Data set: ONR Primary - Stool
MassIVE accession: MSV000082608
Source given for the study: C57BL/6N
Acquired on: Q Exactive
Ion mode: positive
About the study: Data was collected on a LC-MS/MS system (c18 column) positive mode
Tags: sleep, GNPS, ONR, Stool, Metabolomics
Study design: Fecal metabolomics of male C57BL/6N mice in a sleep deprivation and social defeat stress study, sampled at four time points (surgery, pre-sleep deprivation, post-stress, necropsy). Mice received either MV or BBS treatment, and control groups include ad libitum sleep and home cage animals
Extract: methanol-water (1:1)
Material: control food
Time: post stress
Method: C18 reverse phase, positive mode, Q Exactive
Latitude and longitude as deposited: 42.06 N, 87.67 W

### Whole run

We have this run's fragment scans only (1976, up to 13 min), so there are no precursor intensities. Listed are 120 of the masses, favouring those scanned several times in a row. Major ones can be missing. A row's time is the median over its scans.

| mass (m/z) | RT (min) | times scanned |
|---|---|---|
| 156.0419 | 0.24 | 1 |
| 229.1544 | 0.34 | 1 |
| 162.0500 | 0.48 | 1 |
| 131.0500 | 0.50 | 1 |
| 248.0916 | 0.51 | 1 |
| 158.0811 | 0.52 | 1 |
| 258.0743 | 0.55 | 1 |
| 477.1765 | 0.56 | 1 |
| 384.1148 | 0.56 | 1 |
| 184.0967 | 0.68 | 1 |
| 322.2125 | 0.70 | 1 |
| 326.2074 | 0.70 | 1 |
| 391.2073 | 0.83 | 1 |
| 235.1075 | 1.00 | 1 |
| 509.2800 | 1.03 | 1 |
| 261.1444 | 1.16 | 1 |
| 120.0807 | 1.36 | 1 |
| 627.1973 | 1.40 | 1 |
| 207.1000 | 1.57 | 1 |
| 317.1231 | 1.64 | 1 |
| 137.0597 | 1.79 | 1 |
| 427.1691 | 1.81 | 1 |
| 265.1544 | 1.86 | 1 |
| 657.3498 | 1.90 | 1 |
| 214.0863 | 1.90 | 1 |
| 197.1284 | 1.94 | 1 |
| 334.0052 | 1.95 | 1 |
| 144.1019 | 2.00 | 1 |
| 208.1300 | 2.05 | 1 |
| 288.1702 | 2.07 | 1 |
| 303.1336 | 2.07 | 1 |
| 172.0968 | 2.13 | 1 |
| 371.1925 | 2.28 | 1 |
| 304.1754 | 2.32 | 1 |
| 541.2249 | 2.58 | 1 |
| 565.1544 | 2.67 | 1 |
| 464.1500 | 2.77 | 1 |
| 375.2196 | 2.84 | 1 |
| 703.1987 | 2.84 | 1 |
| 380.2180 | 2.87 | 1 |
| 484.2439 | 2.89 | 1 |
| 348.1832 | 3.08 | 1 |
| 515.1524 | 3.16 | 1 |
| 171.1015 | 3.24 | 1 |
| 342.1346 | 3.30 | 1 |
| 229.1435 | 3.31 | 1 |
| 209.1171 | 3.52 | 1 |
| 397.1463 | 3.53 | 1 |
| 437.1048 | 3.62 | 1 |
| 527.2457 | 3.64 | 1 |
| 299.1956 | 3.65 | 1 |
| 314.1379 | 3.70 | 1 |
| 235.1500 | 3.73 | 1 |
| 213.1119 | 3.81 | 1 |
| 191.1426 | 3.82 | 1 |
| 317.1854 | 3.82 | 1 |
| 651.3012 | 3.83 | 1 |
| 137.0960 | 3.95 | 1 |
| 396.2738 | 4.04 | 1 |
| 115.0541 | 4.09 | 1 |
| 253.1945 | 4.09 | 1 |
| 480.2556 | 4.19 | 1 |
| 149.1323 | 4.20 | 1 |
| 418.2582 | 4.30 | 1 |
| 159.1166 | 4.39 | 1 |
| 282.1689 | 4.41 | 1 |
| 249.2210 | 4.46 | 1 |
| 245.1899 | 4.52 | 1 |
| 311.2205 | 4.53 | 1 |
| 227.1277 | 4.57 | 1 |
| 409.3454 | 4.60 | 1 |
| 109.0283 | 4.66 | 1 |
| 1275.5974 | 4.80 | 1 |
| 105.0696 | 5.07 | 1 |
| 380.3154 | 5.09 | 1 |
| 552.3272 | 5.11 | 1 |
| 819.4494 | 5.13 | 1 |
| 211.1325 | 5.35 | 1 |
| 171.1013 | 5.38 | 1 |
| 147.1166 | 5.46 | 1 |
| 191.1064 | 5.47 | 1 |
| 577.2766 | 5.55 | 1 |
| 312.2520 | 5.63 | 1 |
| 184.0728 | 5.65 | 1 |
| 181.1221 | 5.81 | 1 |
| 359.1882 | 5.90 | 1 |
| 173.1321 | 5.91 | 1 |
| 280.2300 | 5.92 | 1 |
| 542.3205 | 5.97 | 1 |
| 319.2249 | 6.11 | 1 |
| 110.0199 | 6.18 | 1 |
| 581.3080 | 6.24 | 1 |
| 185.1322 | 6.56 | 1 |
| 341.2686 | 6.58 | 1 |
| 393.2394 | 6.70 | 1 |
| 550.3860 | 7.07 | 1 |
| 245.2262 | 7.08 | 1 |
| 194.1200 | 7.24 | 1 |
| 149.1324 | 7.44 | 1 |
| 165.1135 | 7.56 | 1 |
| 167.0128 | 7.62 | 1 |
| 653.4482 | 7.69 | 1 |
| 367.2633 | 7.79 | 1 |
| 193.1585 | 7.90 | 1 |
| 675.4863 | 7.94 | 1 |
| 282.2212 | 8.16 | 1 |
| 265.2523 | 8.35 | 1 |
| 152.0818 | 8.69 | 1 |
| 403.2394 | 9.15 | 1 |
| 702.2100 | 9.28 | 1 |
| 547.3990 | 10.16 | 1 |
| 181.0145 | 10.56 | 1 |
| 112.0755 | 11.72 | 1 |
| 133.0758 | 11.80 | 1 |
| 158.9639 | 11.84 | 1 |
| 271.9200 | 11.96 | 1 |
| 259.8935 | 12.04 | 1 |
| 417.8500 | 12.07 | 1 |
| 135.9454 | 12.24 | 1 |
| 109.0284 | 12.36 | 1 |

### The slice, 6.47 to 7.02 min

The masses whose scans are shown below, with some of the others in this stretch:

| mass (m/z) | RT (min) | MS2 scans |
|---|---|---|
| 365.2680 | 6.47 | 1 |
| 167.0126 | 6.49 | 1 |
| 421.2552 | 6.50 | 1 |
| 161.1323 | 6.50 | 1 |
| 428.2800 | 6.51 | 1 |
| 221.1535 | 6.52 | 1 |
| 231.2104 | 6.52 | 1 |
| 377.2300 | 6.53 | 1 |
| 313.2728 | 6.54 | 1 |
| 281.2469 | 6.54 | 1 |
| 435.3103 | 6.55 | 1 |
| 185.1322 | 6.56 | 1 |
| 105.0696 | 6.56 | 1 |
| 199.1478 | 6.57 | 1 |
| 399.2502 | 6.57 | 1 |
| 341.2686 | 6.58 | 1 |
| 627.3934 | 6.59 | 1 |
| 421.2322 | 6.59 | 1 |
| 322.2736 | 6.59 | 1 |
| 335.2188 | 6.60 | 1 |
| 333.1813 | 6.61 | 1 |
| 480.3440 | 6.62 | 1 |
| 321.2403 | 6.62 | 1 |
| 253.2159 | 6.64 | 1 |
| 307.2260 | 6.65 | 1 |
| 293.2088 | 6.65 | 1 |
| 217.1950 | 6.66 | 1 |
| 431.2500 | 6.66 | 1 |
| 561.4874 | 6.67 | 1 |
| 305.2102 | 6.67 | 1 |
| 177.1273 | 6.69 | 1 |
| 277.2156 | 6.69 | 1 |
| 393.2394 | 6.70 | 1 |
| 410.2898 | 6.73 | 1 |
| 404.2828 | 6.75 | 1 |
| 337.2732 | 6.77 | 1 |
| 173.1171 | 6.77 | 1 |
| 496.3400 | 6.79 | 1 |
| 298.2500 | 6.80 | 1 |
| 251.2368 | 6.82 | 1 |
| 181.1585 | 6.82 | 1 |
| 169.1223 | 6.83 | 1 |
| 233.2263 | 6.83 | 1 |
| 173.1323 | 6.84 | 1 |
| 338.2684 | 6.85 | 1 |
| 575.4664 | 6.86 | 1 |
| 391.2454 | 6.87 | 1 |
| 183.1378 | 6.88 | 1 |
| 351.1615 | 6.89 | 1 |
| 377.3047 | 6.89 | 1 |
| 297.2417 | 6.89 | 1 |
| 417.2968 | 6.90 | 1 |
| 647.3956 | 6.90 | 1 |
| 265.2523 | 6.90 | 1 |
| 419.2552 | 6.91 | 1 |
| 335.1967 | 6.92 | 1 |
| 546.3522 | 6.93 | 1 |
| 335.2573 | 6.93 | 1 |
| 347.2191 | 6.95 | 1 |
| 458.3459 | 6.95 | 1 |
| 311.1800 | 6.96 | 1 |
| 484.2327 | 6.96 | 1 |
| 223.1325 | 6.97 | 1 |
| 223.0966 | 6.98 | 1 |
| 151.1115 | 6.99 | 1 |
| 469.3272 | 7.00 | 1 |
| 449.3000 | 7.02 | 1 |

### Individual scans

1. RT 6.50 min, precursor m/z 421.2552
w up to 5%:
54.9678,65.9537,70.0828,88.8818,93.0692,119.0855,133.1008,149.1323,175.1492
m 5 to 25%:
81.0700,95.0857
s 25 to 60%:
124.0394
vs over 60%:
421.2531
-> Fragments with one fitting formula: 149.1323 C11H17+, 133.1008 C10H13+, 124.0394 C6H6NO2+, 119.0855 C9H11+, 95.0857 C7H11+, 93.0692 C7H9+, 81.0700 C6H9+.

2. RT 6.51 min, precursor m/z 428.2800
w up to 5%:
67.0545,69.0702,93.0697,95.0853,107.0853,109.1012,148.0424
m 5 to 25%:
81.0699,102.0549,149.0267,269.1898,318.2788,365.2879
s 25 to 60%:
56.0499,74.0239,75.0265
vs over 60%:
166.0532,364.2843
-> C23H42NO4S+; most likely C23H41NO4S as [M+H]+. No structure assigned. Estimated probability 0.97.
Annotated peaks: 364.2843 C22H38NO3+ loss of CH4OS | 318.2788 C21H36NO+ | 166.0532 C5H12NO3S+ | 149.0267 C5H9O3S+ | 148.0424 C5H10NO2S+ | 102.0549 C4H8NO2+ | 81.0699 C6H9+ | 75.0265 C3H7S+ | 74.0239 C2H4NO2+ | 67.0545 C5H7+ | 56.0499 C3H6N+

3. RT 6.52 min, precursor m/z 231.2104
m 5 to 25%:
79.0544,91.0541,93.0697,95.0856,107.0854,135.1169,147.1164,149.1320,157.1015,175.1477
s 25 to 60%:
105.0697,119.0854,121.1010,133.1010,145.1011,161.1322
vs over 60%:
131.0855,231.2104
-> Ion formula C17H27+; adduct and structure open. Estimated probability 1.00.
Annotated peaks: 231.2104 precursor | 175.1477 C13H19+ loss of C4H8 | 161.1322 C12H17+ loss of C5H10 | 149.1320 C11H17+ loss of C6H10 | 147.1164 C11H15+ loss of C6H12 | 145.1011 C11H13+ loss of C6H14 | 135.1169 C10H15+ loss of C7H12 | 133.1010 C10H13+ loss of C7H14 | 131.0855 C10H11+ | 121.1010 C9H13+ | 119.0854 C9H11+ | 107.0854 C8H11+ | 105.0697 C8H9+ | 95.0856 C7H11+ | 93.0697 C7H9+ | 91.0541 C7H7+ | 79.0544 C6H7+

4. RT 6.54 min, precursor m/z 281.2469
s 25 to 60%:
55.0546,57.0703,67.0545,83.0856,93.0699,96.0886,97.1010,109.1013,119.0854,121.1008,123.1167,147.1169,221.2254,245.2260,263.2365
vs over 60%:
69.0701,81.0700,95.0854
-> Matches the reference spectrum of FA 18:2: C18H32O2, ion [M+H]+. (fatty acid).
Annotated peaks: 263.2365 C18H31O+ loss of H2O | 245.2260 C18H29+ loss of 2 H2O | 221.2254 C16H29+ loss of C2H4O2 | 147.1169 C11H15+ | 123.1167 C9H15+ | 121.1008 C9H13+ | 119.0854 C9H11+ | 109.1013 C8H13+ | 97.1010 C7H13+ | 95.0854 C7H11+ | 93.0699 C7H9+ | 83.0856 C6H11+ | 81.0700 C6H9+ | 69.0701 C5H9+ | 67.0545 C5H7+ | 57.0703 C4H9+ | 55.0546 C4H7+

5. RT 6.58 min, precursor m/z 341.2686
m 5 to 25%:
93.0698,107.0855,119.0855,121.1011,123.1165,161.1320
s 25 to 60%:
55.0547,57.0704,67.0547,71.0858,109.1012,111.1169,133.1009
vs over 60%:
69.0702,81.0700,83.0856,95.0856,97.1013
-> Ion formula C20H37O4+; adduct and structure open. Estimated probability 1.00. Class: Fatty Acyls.
Annotated peaks: 161.1320 C12H17+ | 133.1009 C10H13+ | 123.1165 C9H15+ | 121.1011 C9H13+ | 119.0855 C9H11+ | 111.1169 C8H15+ | 109.1012 C8H13+ | 107.0855 C8H11+ | 97.1013 C7H13+ | 95.0856 C7H11+ | 93.0698 C7H9+ | 83.0856 C6H11+ | 81.0700 C6H9+ | 71.0858 C5H11+ | 69.0702 C5H9+ | 67.0547 C5H7+ | 57.0704 C4H9+ | 55.0547 C4H7+

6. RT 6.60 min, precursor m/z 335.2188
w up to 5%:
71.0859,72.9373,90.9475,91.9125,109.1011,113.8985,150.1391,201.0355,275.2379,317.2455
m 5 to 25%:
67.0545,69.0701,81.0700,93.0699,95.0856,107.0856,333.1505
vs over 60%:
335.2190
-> C18H32NaO4+; most likely C18H32O4 as [M+Na]+. No structure assigned. A better scan would help confirm this. Estimated probability 0.71.
Annotated peaks: 335.2190 precursor | 109.1011 C8H13+ | 107.0856 C8H11+ | 95.0856 C7H11+ | 93.0699 C7H9+ | 81.0700 C6H9+ | 71.0859 C5H11+ | 69.0701 C5H9+ | 67.0545 C5H7+

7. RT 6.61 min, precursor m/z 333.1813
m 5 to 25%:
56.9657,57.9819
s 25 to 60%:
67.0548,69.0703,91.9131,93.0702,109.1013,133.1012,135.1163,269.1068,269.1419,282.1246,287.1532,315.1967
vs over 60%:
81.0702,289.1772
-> Fragments with one fitting formula: 135.1163 C10H15+, 133.1012 C10H13+, 109.1013 C8H13+, 93.0702 C7H9+, 81.0702 C6H9+, 69.0703 C5H9+, 67.0548 C5H7+.

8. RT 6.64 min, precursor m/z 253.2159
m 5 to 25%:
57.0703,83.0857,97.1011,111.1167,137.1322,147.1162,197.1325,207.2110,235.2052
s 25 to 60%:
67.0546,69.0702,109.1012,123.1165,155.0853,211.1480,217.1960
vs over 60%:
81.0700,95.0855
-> Ion formula C16H29O2+; adduct and structure open. Estimated probability 1.00. Class: Fatty Acyls.
Annotated peaks: 235.2052 C16H27O+ loss of H2O | 207.2110 C15H27+ loss of CH2O2 | 137.1322 C10H17+ | 123.1165 C9H15+ | 111.1167 C8H15+ | 109.1012 C8H13+ | 97.1011 C7H13+ | 95.0855 C7H11+ | 83.0857 C6H11+ | 81.0700 C6H9+ | 69.0702 C5H9+ | 67.0546 C5H7+ | 57.0703 C4H9+

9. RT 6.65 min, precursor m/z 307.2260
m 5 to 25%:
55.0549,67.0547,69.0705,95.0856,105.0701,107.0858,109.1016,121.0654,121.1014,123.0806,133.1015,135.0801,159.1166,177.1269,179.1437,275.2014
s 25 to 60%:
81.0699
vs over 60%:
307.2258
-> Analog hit: FA 17:2;O | [M+H-H2O]+ | delta +42.0106 | +C2H2O. That gives C19H31O3+. Treat the relationship as a lead only.
Annotated peaks: 307.2258 precursor | 179.1437 C12H19O+ | 177.1269 C12H17O+ | 159.1166 C12H15+ | 135.0801 C9H11O+ | 133.1015 C10H13+ | 123.0806 C8H11O+ | 121.1014 C9H13+ | 121.0654 C8H9O+ | 109.1016 C8H13+ | 107.0858 C8H11+ | 105.0701 C8H9+ | 95.0856 C7H11+ | 81.0699 C6H9+ | 69.0705 C5H9+ | 67.0547 C5H7+ | 55.0549 C4H7+

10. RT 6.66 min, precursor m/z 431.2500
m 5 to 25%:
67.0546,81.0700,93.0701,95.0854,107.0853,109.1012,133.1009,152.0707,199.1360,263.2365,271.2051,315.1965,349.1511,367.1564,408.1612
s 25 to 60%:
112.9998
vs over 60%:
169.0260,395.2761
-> Fragments with one fitting formula: 152.0707 C8H10NO2+, 133.1009 C10H13+, 109.1012 C8H13+, 107.0853 C8H11+, 95.0854 C7H11+, 93.0701 C7H9+, 81.0700 C6H9+, 67.0546 C5H7+.

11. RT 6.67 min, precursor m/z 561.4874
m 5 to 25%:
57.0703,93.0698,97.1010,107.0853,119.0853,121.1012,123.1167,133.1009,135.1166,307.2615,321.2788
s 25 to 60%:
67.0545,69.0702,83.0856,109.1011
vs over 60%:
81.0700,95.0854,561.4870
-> Ion formula C36H65O4+; adduct and structure open. Estimated probability 1.00.
Annotated peaks: 561.4870 precursor | 321.2788 C21H37O2+ | 135.1166 C10H15+ | 133.1009 C10H13+ | 123.1167 C9H15+ | 121.1012 C9H13+ | 119.0853 C9H11+ | 109.1011 C8H13+ | 107.0853 C8H11+ | 97.1010 C7H13+ | 95.0854 C7H11+ | 93.0698 C7H9+ | 83.0856 C6H11+ | 81.0700 C6H9+ | 69.0702 C5H9+ | 67.0545 C5H7+ | 57.0703 C4H9+

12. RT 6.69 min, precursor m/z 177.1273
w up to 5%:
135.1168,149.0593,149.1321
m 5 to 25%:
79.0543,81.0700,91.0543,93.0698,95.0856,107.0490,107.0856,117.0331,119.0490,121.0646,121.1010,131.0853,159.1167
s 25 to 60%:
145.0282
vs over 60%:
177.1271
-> Ion formula C12H17O+; adduct and structure open. A better scan would help confirm this. Estimated probability 0.98.
Annotated peaks: 177.1271 precursor | 159.1167 C12H15+ loss of H2O | 149.1321 C11H17+ loss of CO | 135.1168 C10H15+ loss of C2H2O | 131.0853 C10H11+ loss of C2H6O | 121.1010 C9H13+ loss of C3H4O | 121.0646 C8H9O+ loss of C4H8 | 119.0490 C8H7O+ loss of C4H10 | 107.0856 C8H11+ loss of C4H6O | 107.0490 C7H7O+ loss of C5H10 | 95.0856 C7H11+ loss of C5H6O | 93.0698 C7H9+ loss of C5H8O | 91.0543 C7H7+ loss of C5H10O | 81.0700 C6H9+ loss of C6H8O | 79.0543 C6H7+ loss of C6H10O

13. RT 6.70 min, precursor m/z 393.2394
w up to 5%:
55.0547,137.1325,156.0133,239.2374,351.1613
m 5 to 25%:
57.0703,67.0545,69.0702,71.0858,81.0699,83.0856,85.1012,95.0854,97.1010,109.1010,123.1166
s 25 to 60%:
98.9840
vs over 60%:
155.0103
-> Ion formula C19H38O6P+; adduct and structure open. Estimated probability 1.00. Class: Glycerophospholipids.
Annotated peaks: 155.0103 C3H8O5P+ | 123.1166 C9H15+ | 109.1010 C8H13+ | 98.9840 H4O4P+ | 97.1010 C7H13+ | 95.0854 C7H11+ | 85.1012 C6H13+ | 83.0856 C6H11+ | 81.0699 C6H9+ | 71.0858 C5H11+ | 69.0702 C5H9+ | 67.0545 C5H7+ | 57.0703 C4H9+

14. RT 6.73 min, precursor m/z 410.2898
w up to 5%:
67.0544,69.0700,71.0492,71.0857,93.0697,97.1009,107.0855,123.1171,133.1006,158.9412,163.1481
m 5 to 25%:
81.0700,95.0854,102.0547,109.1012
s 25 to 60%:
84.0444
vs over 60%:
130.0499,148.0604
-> C23H40NO5+; most likely C23H39NO5 as [M+H]+. No structure assigned. Estimated probability 0.97. Class: Carboxylic acids and derivatives.
Annotated peaks: 148.0604 C5H10NO4+ | 130.0499 C5H8NO3+ | 109.1012 C8H13+ | 102.0547 C4H8NO2+ | 97.1009 C7H13+ | 95.0854 C7H11+ | 93.0697 C7H9+ | 84.0444 C4H6NO+ | 81.0700 C6H9+ | 69.0700 C5H9+ | 67.0544 C5H7+

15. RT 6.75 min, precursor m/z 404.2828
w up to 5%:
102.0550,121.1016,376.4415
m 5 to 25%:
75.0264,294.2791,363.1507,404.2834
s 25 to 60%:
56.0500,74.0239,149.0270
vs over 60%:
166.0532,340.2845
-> C21H42NO4S+; most likely C21H41NO4S as [M+H]+. No structure assigned. Estimated probability 1.00. Class: Carboxylic acids and derivatives.
Annotated peaks: 404.2834 precursor | 340.2845 C20H38NO3+ loss of CH4OS | 294.2791 C19H36NO+ | 166.0532 C5H12NO3S+ | 149.0270 C5H9O3S+ | 102.0550 C4H8NO2+ | 75.0264 C3H7S+ | 74.0239 C2H4NO2+ | 56.0500 C3H6N+
Possible structures for C21H41NO4S [M+H]+ (probability): 2-(hexadecanoylamino)-4-methylsulfinylbutanoic acid, CCCCCCCCCCCCCCCC(=O)NC(CCS(C)=O)C(=O)O (in silico): 0.16 | not listed: 0.84

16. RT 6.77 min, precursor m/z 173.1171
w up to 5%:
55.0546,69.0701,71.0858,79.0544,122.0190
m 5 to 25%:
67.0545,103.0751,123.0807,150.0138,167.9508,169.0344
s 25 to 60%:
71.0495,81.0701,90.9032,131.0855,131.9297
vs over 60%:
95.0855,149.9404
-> C9H17O3+; most likely C9H16O3 as [M+H]+. No structure assigned. Estimated probability 0.77.
Annotated peaks: 123.0807 C8H11O+ | 103.0751 C5H11O2+ loss of C4H6O | 95.0855 C7H11+ loss of C2H6O3 | 81.0701 C6H9+ loss of C3H8O3 | 79.0544 C6H7+ | 71.0858 C5H11+ | 71.0495 C4H7O+ | 67.0545 C5H7+

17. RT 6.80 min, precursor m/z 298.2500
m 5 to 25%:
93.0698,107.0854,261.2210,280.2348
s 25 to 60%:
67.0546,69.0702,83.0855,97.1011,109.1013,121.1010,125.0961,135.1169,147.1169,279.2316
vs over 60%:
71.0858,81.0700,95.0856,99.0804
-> Fragments with one fitting formula: 147.1169 C11H15+, 135.1169 C10H15+, 125.0961 C8H13O+, 121.1010 C9H13+, 109.1013 C8H13+, 107.0854 C8H11+, 99.0804 C6H11O+, 97.1011 C7H13+, 95.0856 C7H11+, 93.0698 C7H9+, 83.0855 C6H11+, 81.0700 C6H9+, 71.0858 C5H11+, 69.0702 C5H9+, 67.0546 C5H7+.

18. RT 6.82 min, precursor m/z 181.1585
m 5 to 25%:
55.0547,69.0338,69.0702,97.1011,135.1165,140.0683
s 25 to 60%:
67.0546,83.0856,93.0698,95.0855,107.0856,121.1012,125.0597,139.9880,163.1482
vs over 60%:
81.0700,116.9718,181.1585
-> Ion formula C12H21O+; adduct and structure open. Estimated probability 1.00.
Annotated peaks: 181.1585 precursor | 163.1482 C12H19+ loss of H2O | 135.1165 C10H15+ loss of C2H6O | 121.1012 C9H13+ loss of C3H8O | 107.0856 C8H11+ loss of C4H10O | 97.1011 C7H13+ loss of C5H8O | 95.0855 C7H11+ loss of C5H10O | 93.0698 C7H9+ loss of C5H12O | 83.0856 C6H11+ loss of C6H10O | 81.0700 C6H9+ | 69.0702 C5H9+ | 69.0338 C4H5O+ | 67.0546 C5H7+ | 55.0547 C4H7+

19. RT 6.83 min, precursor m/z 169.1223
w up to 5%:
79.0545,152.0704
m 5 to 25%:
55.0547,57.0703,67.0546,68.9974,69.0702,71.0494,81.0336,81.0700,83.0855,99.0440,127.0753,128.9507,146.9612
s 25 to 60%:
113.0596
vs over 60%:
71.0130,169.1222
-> Ion formula C10H17O2+; adduct and structure open. Estimated probability 1.00.
Annotated peaks: 169.1222 precursor | 127.0753 C7H11O2+ loss of C3H6 | 113.0596 C6H9O2+ loss of C4H8 | 99.0440 C5H7O2+ loss of C5H10 | 83.0855 C6H11+ loss of C4H6O2 | 81.0700 C6H9+ loss of C4H8O2 | 81.0336 C5H5O+ loss of C5H12O | 79.0545 C6H7+ loss of C4H10O2 | 71.0494 C4H7O+ loss of C6H10O | 71.0130 C3H3O2+ loss of C7H14 | 69.0702 C5H9+ | 68.9974 C3HO2+ | 67.0546 C5H7+ | 57.0703 C4H9+ | 55.0547 C4H7+

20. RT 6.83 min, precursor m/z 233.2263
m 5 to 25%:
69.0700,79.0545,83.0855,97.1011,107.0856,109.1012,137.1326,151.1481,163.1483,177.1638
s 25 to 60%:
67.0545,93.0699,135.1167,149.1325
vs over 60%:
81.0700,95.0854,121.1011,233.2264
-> Ion formula C17H29+; adduct and structure open. Estimated probability 1.00.
Annotated peaks: 233.2264 precursor | 177.1638 C13H21+ loss of C4H8 | 163.1483 C12H19+ loss of C5H10 | 151.1481 C11H19+ loss of C6H10 | 149.1325 C11H17+ loss of C6H12 | 137.1326 C10H17+ loss of C7H12 | 135.1167 C10H15+ loss of C7H14 | 121.1011 C9H13+ | 109.1012 C8H13+ | 107.0856 C8H11+ | 97.1011 C7H13+ | 95.0854 C7H11+ | 93.0699 C7H9+ | 83.0855 C6H11+ | 81.0700 C6H9+ | 79.0545 C6H7+ | 69.0700 C5H9+ | 67.0545 C5H7+

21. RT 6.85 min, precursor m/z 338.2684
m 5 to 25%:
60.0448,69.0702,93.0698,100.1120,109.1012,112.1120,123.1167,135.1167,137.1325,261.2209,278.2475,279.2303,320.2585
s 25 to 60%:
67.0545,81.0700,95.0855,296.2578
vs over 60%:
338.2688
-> Ion formula C20H36NO3+; adduct and structure open. Estimated probability 1.00.
Annotated peaks: 338.2688 precursor | 320.2585 C20H34NO2+ loss of H2O | 296.2578 C18H34NO2+ loss of C2H2O | 278.2475 C18H32NO+ loss of C2H4O2 | 261.2209 C18H29O+ loss of C2H7NO2 | 137.1325 C10H17+ | 135.1167 C10H15+ | 123.1167 C9H15+ | 112.1120 C7H14N+ | 109.1012 C8H13+ | 100.1120 C6H14N+ | 95.0855 C7H11+ | 93.0698 C7H9+ | 81.0700 C6H9+ | 69.0702 C5H9+ | 67.0545 C5H7+ | 60.0448 C2H6NO+

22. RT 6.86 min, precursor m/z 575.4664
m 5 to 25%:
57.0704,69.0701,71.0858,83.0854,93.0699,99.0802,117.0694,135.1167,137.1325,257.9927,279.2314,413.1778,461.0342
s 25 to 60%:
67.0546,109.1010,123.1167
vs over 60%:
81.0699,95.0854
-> Best ion formula, uncertain: C36H63O5+. Another ion of the same compound would help confirm this. Estimated probability 0.89.
Annotated peaks: 279.2314 C18H31O2+ | 137.1325 C10H17+ | 135.1167 C10H15+ | 123.1167 C9H15+ | 117.0694 C9H9+ | 109.1010 C8H13+ | 99.0802 C6H11O+ | 95.0854 C7H11+ | 93.0699 C7H9+ | 83.0854 C6H11+ | 81.0699 C6H9+ | 71.0858 C5H11+ | 69.0701 C5H9+ | 67.0546 C5H7+ | 57.0704 C4H9+

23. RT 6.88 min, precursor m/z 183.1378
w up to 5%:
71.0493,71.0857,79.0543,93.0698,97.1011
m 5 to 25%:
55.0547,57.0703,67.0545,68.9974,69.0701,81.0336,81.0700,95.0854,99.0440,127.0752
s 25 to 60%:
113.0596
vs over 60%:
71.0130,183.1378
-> Ion formula C11H19O2+; adduct and structure open. Estimated probability 1.00.
Annotated peaks: 183.1378 precursor | 127.0752 C7H11O2+ loss of C4H8 | 113.0596 C6H9O2+ loss of C5H10 | 99.0440 C5H7O2+ loss of C6H12 | 97.1011 C7H13+ loss of C4H6O2 | 95.0854 C7H11+ loss of C4H8O2 | 93.0698 C7H9+ loss of C4H10O2 | 81.0700 C6H9+ | 81.0336 C5H5O+ | 79.0543 C6H7+ | 71.0857 C5H11+ | 71.0493 C4H7O+ | 71.0130 C3H3O2+ | 69.0701 C5H9+ | 68.9974 C3HO2+ | 67.0545 C5H7+ | 57.0703 C4H9+ | 55.0547 C4H7+

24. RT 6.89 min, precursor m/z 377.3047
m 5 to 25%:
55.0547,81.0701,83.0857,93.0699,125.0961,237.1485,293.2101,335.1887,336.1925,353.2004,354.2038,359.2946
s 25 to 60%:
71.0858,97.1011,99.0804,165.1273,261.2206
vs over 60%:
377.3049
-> Ion formula C24H41O3+; adduct and structure open. Estimated probability 0.96.
Annotated peaks: 377.3049 precursor | 359.2946 C24H39O2+ loss of H2O | 293.2101 C18H29O3+ loss of C6H12 | 261.2206 C18H29O+ | 237.1485 C14H21O3+ | 165.1273 C11H17O+ | 125.0961 C8H13O+ | 99.0804 C6H11O+ | 97.1011 C7H13+ | 93.0699 C7H9+ | 83.0857 C6H11+ | 81.0701 C6H9+ | 71.0858 C5H11+ | 55.0547 C4H7+

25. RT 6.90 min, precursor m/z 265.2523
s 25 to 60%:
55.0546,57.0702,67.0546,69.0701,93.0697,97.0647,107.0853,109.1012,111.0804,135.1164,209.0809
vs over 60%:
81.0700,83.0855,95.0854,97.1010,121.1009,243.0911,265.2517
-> Ion formula C18H33O+; adduct and structure open. Estimated probability 1.00. Class: Fatty Acyls.
Annotated peaks: 265.2517 precursor | 135.1164 C10H15+ | 121.1009 C9H13+ | 111.0804 C7H11O+ | 109.1012 C8H13+ | 107.0853 C8H11+ | 97.1010 C7H13+ | 97.0647 C6H9O+ | 95.0854 C7H11+ | 93.0697 C7H9+ | 83.0855 C6H11+ | 81.0700 C6H9+ | 69.0701 C5H9+ | 67.0546 C5H7+ | 57.0702 C4H9+ | 55.0546 C4H7+

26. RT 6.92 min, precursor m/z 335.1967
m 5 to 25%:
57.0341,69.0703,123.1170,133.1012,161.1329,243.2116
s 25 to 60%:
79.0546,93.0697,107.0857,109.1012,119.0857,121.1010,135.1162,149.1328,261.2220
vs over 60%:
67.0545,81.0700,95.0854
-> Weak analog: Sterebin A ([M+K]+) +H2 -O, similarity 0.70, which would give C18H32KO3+. Formula candidates: C18H27N2O4+ 0.34. Fragments with one fitting formula: 161.1329 C12H17+, 149.1328 C11H17+, 135.1162 C10H15+, 133.1012 C10H13+, 123.1170 C9H15+, 121.1010 C9H13+, 119.0857 C9H11+, 109.1012 C8H13+, 107.0857 C8H11+, 95.0854 C7H11+, 93.0697 C7H9+, 81.0700 C6H9+, 79.0546 C6H7+, 69.0703 C5H9+, 67.0545 C5H7+, 57.0341 C3H5O+.

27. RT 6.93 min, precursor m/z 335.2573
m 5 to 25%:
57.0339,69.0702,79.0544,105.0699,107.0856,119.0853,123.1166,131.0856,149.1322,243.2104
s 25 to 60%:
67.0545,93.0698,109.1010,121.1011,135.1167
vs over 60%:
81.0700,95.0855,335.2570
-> Ion formula C21H35O3+; adduct and structure open. Estimated probability 1.00.
Annotated peaks: 335.2570 precursor | 243.2104 C18H27+ loss of C3H8O3 | 149.1322 C11H17+ | 135.1167 C10H15+ | 131.0856 C10H11+ | 123.1166 C9H15+ | 121.1011 C9H13+ | 119.0853 C9H11+ | 109.1010 C8H13+ | 107.0856 C8H11+ | 105.0699 C8H9+ | 95.0855 C7H11+ | 93.0698 C7H9+ | 81.0700 C6H9+ | 79.0544 C6H7+ | 69.0702 C5H9+ | 67.0545 C5H7+ | 57.0339 C3H5O+

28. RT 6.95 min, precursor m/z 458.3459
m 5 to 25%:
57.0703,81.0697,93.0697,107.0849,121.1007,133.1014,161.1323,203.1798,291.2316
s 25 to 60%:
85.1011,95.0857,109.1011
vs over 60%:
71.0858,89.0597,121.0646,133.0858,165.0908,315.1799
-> C25H48NO6+; most likely C25H44O6 as [M+NH4]+. No structure assigned. Estimated probability 0.95.
Annotated peaks: 315.1799 C16H27O6+ | 203.1798 C15H23+ | 165.0908 C10H13O2+ | 161.1323 C12H17+ | 133.1014 C10H13+ | 121.1007 C9H13+ | 121.0646 C8H9O+ | 109.1011 C8H13+ | 107.0849 C8H11+ | 95.0857 C7H11+ | 93.0697 C7H9+ | 85.1011 C6H13+ | 81.0697 C6H9+ | 71.0858 C5H11+ | 57.0703 C4H9+
Possible structures for C25H44O6 [M+NH4]+ (probability): CCCCCCC(C)(C)c1ccc(OCCOCCOCCOCCOCCO)cc1: 0.15 | CCCCCCCCCc1ccc(OCCOCCOCCOCCOCCO)cc1: 0.12 | not listed: 0.73

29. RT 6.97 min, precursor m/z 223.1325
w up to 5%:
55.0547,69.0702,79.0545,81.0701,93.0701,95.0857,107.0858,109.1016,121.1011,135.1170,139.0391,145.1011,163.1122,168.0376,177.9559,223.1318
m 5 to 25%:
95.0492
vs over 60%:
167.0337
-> Best ion formula, uncertain: C13H19O3+. Much of the strong signal is not assigned to this ion.

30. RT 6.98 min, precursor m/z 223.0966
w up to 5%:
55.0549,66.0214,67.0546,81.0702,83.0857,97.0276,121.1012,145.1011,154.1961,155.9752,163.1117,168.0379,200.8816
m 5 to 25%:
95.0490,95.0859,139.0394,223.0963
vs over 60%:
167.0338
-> C12H15O4+; most likely C12H14O4 as [M+H]+. No structure assigned. Estimated probability 0.96.
Annotated peaks: 223.0963 precursor | 167.0338 C8H7O4+ loss of C4H8 | 139.0394 C7H7O3+ loss of C5H8O | 95.0859 C7H11+ | 95.0490 C6H7O+

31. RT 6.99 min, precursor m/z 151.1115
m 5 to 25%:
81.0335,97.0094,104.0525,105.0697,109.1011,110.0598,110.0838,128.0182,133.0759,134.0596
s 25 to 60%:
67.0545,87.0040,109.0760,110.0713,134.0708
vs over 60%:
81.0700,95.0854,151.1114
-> Ion formula C10H15O+; adduct and structure open. A better scan would help confirm this. Estimated probability 0.98.
Annotated peaks: 151.1114 precursor | 109.1011 C8H13+ loss of C2H2O | 105.0697 C8H9+ loss of C2H6O | 95.0854 C7H11+ loss of C3H4O | 81.0700 C6H9+ loss of C4H6O | 81.0335 C5H5O+ loss of C5H10 | 67.0545 C5H7+ loss of C5H8O

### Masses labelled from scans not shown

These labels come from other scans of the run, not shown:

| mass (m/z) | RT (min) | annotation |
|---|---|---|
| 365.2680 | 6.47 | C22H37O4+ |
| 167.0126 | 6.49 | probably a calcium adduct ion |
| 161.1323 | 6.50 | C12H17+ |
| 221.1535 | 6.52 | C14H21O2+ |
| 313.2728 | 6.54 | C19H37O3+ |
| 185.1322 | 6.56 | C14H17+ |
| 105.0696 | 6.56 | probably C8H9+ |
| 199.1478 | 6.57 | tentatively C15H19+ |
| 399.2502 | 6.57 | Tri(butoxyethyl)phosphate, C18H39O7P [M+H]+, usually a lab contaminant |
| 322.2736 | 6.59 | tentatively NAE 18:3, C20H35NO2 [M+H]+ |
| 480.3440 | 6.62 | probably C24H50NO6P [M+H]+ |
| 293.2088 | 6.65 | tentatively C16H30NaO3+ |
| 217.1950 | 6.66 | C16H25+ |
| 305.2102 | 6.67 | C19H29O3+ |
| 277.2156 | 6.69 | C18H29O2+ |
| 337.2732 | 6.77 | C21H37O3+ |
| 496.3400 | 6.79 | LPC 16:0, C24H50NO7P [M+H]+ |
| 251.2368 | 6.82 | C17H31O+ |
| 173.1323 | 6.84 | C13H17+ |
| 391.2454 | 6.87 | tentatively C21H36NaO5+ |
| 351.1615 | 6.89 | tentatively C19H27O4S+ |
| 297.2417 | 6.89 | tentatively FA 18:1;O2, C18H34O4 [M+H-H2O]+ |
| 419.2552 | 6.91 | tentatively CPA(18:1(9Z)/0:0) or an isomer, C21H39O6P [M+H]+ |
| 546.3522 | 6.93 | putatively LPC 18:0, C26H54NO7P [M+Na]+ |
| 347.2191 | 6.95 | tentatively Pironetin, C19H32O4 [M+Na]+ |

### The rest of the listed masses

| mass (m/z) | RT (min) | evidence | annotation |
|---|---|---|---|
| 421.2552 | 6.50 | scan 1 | unknown |
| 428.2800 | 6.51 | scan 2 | probably C23H41NO4S [M+H]+ |
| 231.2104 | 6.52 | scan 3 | C17H27+ |
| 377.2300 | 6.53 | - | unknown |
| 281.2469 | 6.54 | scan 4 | putatively FA 18:2, C18H32O2 [M+H]+ |
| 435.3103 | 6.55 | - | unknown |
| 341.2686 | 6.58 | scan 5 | C20H37O4+ |
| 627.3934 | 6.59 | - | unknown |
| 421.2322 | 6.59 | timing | probably [M+Na]+ of the molecule that gives 399.2502 (Tri(butoxyethyl)phosphate), usually a lab contaminant |
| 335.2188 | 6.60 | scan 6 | probably C18H32O4 [M+Na]+ |
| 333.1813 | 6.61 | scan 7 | unknown |
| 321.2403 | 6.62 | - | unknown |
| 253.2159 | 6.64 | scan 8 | C16H29O2+ |
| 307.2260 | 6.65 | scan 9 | C19H31O3+ |
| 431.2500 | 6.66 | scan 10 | unknown |
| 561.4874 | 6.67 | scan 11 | C36H65O4+ |
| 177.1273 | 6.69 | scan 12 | probably C12H17O+ |
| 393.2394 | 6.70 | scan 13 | C19H38O6P+ |
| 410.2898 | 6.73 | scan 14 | probably C23H39NO5 [M+H]+ |
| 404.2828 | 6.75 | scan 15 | probably C21H41NO4S [M+H]+ |
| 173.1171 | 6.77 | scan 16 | probably C9H16O3 [M+H]+ |
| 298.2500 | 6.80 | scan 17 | unknown |
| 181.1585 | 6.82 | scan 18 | C12H21O+ |
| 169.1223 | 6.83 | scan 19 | C10H17O2+ |
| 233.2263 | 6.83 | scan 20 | C17H29+ |
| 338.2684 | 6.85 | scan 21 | C20H36NO3+ |
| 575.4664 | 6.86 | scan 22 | tentatively C36H63O5+ |
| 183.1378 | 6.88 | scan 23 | C11H19O2+ |
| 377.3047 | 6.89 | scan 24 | C24H41O3+ |
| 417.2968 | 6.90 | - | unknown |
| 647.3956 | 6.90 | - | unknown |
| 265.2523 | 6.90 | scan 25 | C18H33O+ |
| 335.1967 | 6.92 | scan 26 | unknown |
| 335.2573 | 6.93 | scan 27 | C21H35O3+ |
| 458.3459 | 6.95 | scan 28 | probably C25H44O6 [M+NH4]+ |
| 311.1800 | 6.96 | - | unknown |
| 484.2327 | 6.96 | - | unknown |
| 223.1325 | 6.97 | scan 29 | tentatively C13H19O3+ (the spectrum may be mixed) |
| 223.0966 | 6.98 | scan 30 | probably C12H14O4 [M+H]+ |
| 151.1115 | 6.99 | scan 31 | probably C10H15O+ |
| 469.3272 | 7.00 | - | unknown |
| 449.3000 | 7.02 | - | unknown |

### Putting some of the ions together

- At 6.57 min, 2 masses probably come from one molecule, Tri(butoxyethyl)phosphate (C18H39O7P), usually a lab contaminant: 399.2502 [M+H]+ and 421.2322 [M+Na]+.